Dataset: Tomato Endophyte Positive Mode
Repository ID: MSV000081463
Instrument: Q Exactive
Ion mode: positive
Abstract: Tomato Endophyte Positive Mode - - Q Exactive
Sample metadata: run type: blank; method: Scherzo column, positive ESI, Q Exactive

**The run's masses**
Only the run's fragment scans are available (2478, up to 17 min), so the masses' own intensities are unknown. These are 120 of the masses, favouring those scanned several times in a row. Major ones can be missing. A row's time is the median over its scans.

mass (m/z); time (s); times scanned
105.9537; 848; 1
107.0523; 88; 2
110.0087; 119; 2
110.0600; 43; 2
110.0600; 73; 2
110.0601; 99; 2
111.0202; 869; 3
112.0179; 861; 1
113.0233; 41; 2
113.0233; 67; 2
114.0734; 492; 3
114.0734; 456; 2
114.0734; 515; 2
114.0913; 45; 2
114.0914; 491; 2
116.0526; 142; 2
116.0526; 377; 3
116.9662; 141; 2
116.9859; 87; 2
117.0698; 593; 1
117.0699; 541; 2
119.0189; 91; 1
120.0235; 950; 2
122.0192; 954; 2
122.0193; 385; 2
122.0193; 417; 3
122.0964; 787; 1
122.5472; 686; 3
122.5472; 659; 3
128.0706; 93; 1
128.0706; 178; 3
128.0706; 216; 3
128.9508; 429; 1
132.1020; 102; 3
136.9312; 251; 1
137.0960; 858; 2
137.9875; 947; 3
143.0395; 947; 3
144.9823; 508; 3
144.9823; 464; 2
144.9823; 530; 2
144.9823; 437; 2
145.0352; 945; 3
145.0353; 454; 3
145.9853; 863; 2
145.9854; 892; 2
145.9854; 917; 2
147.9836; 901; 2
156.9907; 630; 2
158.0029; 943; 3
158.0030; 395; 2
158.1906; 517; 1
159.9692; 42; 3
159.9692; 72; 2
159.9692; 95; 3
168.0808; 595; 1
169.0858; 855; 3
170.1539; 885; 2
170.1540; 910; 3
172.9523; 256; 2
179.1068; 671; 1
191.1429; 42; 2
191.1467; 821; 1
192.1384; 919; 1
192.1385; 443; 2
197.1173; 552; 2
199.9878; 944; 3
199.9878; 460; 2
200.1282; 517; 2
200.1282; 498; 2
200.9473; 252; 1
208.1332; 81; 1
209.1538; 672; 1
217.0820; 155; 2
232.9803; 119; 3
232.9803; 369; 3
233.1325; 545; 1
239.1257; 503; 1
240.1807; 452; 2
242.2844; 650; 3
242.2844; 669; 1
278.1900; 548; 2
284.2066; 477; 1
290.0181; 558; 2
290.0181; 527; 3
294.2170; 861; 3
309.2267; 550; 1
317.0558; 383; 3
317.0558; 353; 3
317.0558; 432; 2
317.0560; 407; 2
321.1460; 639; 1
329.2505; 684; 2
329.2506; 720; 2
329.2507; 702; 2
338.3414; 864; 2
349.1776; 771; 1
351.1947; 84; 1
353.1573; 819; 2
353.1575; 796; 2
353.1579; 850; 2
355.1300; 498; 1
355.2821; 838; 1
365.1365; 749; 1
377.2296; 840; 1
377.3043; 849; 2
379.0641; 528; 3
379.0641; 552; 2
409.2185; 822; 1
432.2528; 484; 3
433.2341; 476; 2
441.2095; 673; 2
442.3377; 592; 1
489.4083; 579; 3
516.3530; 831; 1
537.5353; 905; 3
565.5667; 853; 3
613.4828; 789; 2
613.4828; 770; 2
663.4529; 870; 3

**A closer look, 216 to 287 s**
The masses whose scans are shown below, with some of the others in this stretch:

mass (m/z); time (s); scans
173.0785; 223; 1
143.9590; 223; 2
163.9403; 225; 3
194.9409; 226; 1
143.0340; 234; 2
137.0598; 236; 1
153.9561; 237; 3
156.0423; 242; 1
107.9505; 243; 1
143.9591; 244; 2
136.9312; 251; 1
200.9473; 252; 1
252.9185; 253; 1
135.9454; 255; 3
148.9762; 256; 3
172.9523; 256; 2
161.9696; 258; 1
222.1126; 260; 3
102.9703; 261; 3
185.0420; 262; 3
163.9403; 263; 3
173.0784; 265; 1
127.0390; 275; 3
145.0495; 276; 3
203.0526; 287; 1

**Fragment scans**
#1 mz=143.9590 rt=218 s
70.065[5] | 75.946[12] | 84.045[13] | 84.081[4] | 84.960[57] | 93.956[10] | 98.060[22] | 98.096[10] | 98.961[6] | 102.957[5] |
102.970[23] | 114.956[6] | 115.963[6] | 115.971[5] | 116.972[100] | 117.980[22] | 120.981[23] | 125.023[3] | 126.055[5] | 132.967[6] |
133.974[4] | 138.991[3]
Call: Reads as inorganic or metal-containing ion. Estimated probability 0.80.

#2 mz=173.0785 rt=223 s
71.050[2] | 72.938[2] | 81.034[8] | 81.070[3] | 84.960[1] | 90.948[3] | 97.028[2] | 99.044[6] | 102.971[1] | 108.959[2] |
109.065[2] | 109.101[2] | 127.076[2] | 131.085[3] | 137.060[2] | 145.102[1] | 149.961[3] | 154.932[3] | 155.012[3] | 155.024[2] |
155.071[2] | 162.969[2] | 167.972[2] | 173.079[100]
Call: Small ions: 99.044 C5H7O2+, 97.028 C5H5O2+.

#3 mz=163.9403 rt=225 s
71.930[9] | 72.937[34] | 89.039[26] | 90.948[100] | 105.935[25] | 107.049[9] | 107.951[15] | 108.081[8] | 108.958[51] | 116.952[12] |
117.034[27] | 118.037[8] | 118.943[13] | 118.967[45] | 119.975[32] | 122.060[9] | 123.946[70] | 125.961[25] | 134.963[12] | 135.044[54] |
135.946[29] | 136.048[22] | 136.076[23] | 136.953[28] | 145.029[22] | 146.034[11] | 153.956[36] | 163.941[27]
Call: Reads as inorganic or metal-containing ion. Estimated probability 0.80.

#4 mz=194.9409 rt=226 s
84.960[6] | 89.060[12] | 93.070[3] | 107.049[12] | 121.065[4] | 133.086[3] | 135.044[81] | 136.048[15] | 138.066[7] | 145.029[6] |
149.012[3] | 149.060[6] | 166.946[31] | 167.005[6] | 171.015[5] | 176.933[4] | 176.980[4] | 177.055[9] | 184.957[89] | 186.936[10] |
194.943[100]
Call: Mass differences fit CO to 166.946.

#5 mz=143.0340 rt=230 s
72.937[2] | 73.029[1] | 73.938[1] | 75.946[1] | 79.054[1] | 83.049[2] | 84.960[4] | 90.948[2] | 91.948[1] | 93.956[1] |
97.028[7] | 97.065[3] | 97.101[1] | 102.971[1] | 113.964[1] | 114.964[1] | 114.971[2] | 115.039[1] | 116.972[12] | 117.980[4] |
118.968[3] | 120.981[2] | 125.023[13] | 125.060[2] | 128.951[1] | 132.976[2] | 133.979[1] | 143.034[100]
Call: Ion C6H7O4+, likely [M+H]+ of C6H6O4; structure open.

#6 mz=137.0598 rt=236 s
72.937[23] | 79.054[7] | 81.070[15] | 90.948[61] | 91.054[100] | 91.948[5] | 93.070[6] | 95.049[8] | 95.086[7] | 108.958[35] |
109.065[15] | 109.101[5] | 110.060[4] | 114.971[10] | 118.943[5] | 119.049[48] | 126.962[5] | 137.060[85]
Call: Ion C8H9O2+, likely [M+H]+ of C8H8O2; structure open. Estimated probability 0.70.
Structure candidates for C8H8O2 [M+H]+, most likely first: Phenylacetic acid, O=C(O)Cc1ccccc1 0.08; 7,7a-dihydro-4H-1-benzofuran-2-one, O=C1C=C2CC=CCC2O1 0.06; 4-ethylcyclohexa-3,5-diene-1,2-dione, CCC1=CC(=O)C(=O)C=C1 0.05; not listed 0.81
Fragment ions: 137.060 = C8H9O2+ precursor; 119.049 = C8H7O+ loss of H2O; 109.065 = C7H9O+ loss of CO; 95.049 = C6H7O+ loss of C2H2O; 93.070 = C7H9+ loss of CO2; 91.054 = C7H7+ loss of CH2O2; 81.070 = C6H9+ loss of C2O2; 79.054 = C6H7+ loss of C2H2O2

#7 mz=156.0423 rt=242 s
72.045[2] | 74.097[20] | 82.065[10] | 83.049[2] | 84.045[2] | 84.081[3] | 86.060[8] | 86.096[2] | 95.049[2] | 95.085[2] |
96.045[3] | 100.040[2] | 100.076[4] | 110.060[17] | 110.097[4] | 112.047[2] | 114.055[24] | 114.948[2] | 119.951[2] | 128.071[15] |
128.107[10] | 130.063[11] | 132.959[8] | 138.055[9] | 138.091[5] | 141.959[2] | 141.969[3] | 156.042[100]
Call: Composition C5H11KNO2+; not identified further. This ion alone may not settle the call.

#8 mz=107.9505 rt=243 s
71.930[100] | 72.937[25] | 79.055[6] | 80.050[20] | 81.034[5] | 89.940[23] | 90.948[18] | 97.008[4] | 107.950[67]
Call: Reads as inorganic or metal-containing ion. Estimated probability 0.80.

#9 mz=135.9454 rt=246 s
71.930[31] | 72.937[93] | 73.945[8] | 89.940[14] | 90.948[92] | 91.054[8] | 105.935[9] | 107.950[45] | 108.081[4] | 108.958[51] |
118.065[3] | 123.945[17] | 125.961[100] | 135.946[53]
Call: Reads as inorganic or metal-containing ion. Estimated probability 0.80.

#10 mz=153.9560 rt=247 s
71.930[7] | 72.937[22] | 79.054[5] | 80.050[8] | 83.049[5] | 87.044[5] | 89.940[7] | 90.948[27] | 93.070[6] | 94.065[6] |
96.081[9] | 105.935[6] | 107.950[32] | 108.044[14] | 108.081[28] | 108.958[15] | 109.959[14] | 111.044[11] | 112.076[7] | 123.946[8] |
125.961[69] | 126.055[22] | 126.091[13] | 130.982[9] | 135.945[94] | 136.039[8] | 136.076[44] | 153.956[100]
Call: Likely iron adduct ion: FeCH6O5+. Estimated probability 0.97.

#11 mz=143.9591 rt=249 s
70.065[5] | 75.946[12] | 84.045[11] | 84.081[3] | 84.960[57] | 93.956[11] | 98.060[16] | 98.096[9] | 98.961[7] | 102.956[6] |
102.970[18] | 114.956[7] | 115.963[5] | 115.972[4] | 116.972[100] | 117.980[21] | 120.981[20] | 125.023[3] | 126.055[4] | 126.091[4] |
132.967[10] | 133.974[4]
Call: Reads as inorganic or metal-containing ion. Estimated probability 0.80.

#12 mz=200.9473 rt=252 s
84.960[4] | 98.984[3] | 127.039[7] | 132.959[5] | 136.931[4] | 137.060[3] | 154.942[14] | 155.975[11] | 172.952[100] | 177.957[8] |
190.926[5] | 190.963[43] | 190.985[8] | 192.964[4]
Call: Reads as inorganic or metal-containing ion. Estimated probability 0.80.

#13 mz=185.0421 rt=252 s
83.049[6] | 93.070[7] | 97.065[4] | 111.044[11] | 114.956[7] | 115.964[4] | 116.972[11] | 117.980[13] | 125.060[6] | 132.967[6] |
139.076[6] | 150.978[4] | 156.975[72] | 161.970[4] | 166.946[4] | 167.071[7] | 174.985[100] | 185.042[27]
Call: Ion formula probably C6H10NaO5+. This scan alone may not settle the call. Some main peaks are unassigned, so the spectrum may be mixed.

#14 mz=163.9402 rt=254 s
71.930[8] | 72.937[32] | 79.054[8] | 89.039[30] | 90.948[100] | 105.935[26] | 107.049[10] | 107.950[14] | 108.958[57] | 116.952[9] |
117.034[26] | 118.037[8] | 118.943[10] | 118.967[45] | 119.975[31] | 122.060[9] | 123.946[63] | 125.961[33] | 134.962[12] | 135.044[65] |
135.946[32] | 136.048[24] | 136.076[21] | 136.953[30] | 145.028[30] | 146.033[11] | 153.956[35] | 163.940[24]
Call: Reads as inorganic or metal-containing ion. Estimated probability 0.80.

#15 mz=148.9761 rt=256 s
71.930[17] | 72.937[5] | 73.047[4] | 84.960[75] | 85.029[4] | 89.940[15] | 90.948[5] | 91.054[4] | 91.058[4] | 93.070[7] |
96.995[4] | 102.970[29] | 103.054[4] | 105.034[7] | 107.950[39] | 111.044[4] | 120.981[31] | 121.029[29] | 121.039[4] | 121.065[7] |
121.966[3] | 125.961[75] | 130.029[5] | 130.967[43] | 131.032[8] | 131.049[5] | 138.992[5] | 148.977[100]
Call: Likely iron adduct ion: FeC2H7NO3+. Estimated probability 0.97.

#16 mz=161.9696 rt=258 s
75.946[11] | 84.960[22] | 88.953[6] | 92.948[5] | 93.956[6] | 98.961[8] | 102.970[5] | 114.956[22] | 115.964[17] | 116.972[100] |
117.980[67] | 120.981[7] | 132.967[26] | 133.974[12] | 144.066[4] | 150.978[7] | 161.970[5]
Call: Reads as inorganic or metal-containing ion. Estimated probability 0.80.

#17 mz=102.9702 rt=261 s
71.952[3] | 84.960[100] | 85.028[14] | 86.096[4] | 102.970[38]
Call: Reads as inorganic or metal-containing ion. Estimated probability 0.65.

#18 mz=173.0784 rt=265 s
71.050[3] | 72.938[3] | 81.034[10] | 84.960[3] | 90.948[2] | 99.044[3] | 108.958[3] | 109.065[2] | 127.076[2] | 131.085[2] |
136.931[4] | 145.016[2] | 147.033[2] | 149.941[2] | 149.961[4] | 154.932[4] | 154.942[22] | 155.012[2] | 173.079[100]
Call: Small ions: 99.044 C5H7O2+.

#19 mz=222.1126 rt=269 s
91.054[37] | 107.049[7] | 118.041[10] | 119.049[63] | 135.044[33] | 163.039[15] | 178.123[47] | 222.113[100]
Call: Composition C12H16NO3+; not identified further. Estimated probability 1.00.
Fragment ions: 222.113 = C12H16NO3+ precursor; 178.123 = C11H16NO+ loss of CO2; 163.039 = C9H7O3+ loss of C3H9N; 135.044 = C8H7O2+ loss of C4H9NO; 119.049 = C8H7O+ loss of C4H9NO2; 118.041 = C8H6O+•; 107.049 = C7H7O+ loss of C5H9NO2; 91.054 = C7H7+ loss of C5H9NO3

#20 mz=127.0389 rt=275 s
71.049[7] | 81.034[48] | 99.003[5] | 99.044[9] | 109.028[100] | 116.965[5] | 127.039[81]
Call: Composition C6H7O3+; not identified further. Estimated probability 1.00.
Fragment ions: 127.039 = C6H7O3+ precursor; 109.028 = C6H5O2+ loss of H2O; 99.044 = C5H7O2+ loss of CO; 81.034 = C5H5O+ loss of CH2O2; 71.049 = C4H7O+ loss of C2O2

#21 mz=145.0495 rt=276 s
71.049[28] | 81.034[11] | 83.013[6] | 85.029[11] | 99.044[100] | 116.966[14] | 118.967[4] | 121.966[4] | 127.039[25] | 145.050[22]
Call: Composition C6H9O4+; not identified further. Estimated probability 1.00.
Fragment ions: 145.050 = C6H9O4+ precursor; 127.039 = C6H7O3+ loss of H2O; 99.044 = C5H7O2+ loss of CH2O2; 85.029 = C4H5O2+ loss of C2H4O2; 83.013 = C4H3O2+ loss of C2H6O2; 81.034 = C5H5O+ loss of CH2O2 + H2O; 71.049 = C4H7O+ loss of C2H2O3

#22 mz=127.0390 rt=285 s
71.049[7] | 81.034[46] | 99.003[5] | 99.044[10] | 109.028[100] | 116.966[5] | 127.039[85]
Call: Composition C6H7O3+; not identified further. Estimated probability 1.00.
Fragment ions: 127.039 = C6H7O3+ precursor; 109.028 = C6H5O2+ loss of H2O; 99.044 = C5H7O2+ loss of CO; 81.034 = C5H5O+ loss of CH2O2; 71.049 = C4H7O+ loss of C2O2

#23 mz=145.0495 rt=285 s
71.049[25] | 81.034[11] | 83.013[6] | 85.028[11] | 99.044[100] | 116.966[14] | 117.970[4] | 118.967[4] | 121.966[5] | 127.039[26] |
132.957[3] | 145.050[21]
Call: Composition C6H9O4+; not identified further. Estimated probability 1.00.
Fragment ions: 145.050 = C6H9O4+ precursor; 127.039 = C6H7O3+ loss of H2O; 99.044 = C5H7O2+ loss of CH2O2; 85.028 = C4H5O2+ loss of C2H4O2; 83.013 = C4H3O2+ loss of C2H6O2; 81.034 = C5H5O+ loss of CH2O2 + H2O; 71.049 = C4H7O+ loss of C2H2O3

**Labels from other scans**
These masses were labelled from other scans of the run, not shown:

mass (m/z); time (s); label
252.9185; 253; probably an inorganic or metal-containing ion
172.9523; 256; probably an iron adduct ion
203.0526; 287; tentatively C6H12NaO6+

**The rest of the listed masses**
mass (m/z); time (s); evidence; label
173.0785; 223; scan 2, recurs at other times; not assigned (perhaps background, or a peak's tail)
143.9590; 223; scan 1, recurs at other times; probably an inorganic or metal-containing ion (perhaps background, or a peak's tail)
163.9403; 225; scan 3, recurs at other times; probably an inorganic or metal-containing ion (perhaps background, or a peak's tail)
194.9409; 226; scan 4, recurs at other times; not assigned (perhaps background, or a peak's tail)
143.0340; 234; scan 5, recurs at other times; probably C6H6O4 [M+H]+ (perhaps background, or a peak's tail)
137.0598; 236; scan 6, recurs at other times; probably C8H8O2 [M+H]+ (perhaps background, or a peak's tail)
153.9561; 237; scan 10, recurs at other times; probably an iron adduct ion (perhaps background, or a peak's tail)
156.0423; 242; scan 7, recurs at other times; probably C5H11KNO2+ (perhaps background, or a peak's tail)
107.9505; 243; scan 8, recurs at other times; probably an inorganic or metal-containing ion (perhaps background, or a peak's tail)
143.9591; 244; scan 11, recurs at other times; probably an inorganic or metal-containing ion (perhaps background, or a peak's tail)
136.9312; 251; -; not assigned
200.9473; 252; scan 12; probably an inorganic or metal-containing ion
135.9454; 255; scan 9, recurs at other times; probably an inorganic or metal-containing ion (perhaps background, or a peak's tail)
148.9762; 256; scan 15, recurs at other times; probably an iron adduct ion (perhaps background, or a peak's tail)
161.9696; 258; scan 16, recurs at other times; probably an inorganic or metal-containing ion (perhaps background, or a peak's tail)
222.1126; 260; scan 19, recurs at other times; C12H16NO3+ (perhaps background, or a peak's tail)
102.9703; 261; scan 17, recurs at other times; probably an inorganic or metal-containing ion (perhaps background, or a peak's tail)
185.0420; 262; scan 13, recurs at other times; tentatively C6H10NaO5+ (the spectrum may be mixed) (perhaps background, or a peak's tail)
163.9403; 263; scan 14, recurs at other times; probably an inorganic or metal-containing ion (perhaps background, or a peak's tail)
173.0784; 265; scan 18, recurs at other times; not assigned (perhaps background, or a peak's tail)
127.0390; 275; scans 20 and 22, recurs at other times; C6H7O3+ (perhaps background, or a peak's tail)
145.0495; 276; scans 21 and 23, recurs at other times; C6H9O4+ (perhaps background, or a peak's tail)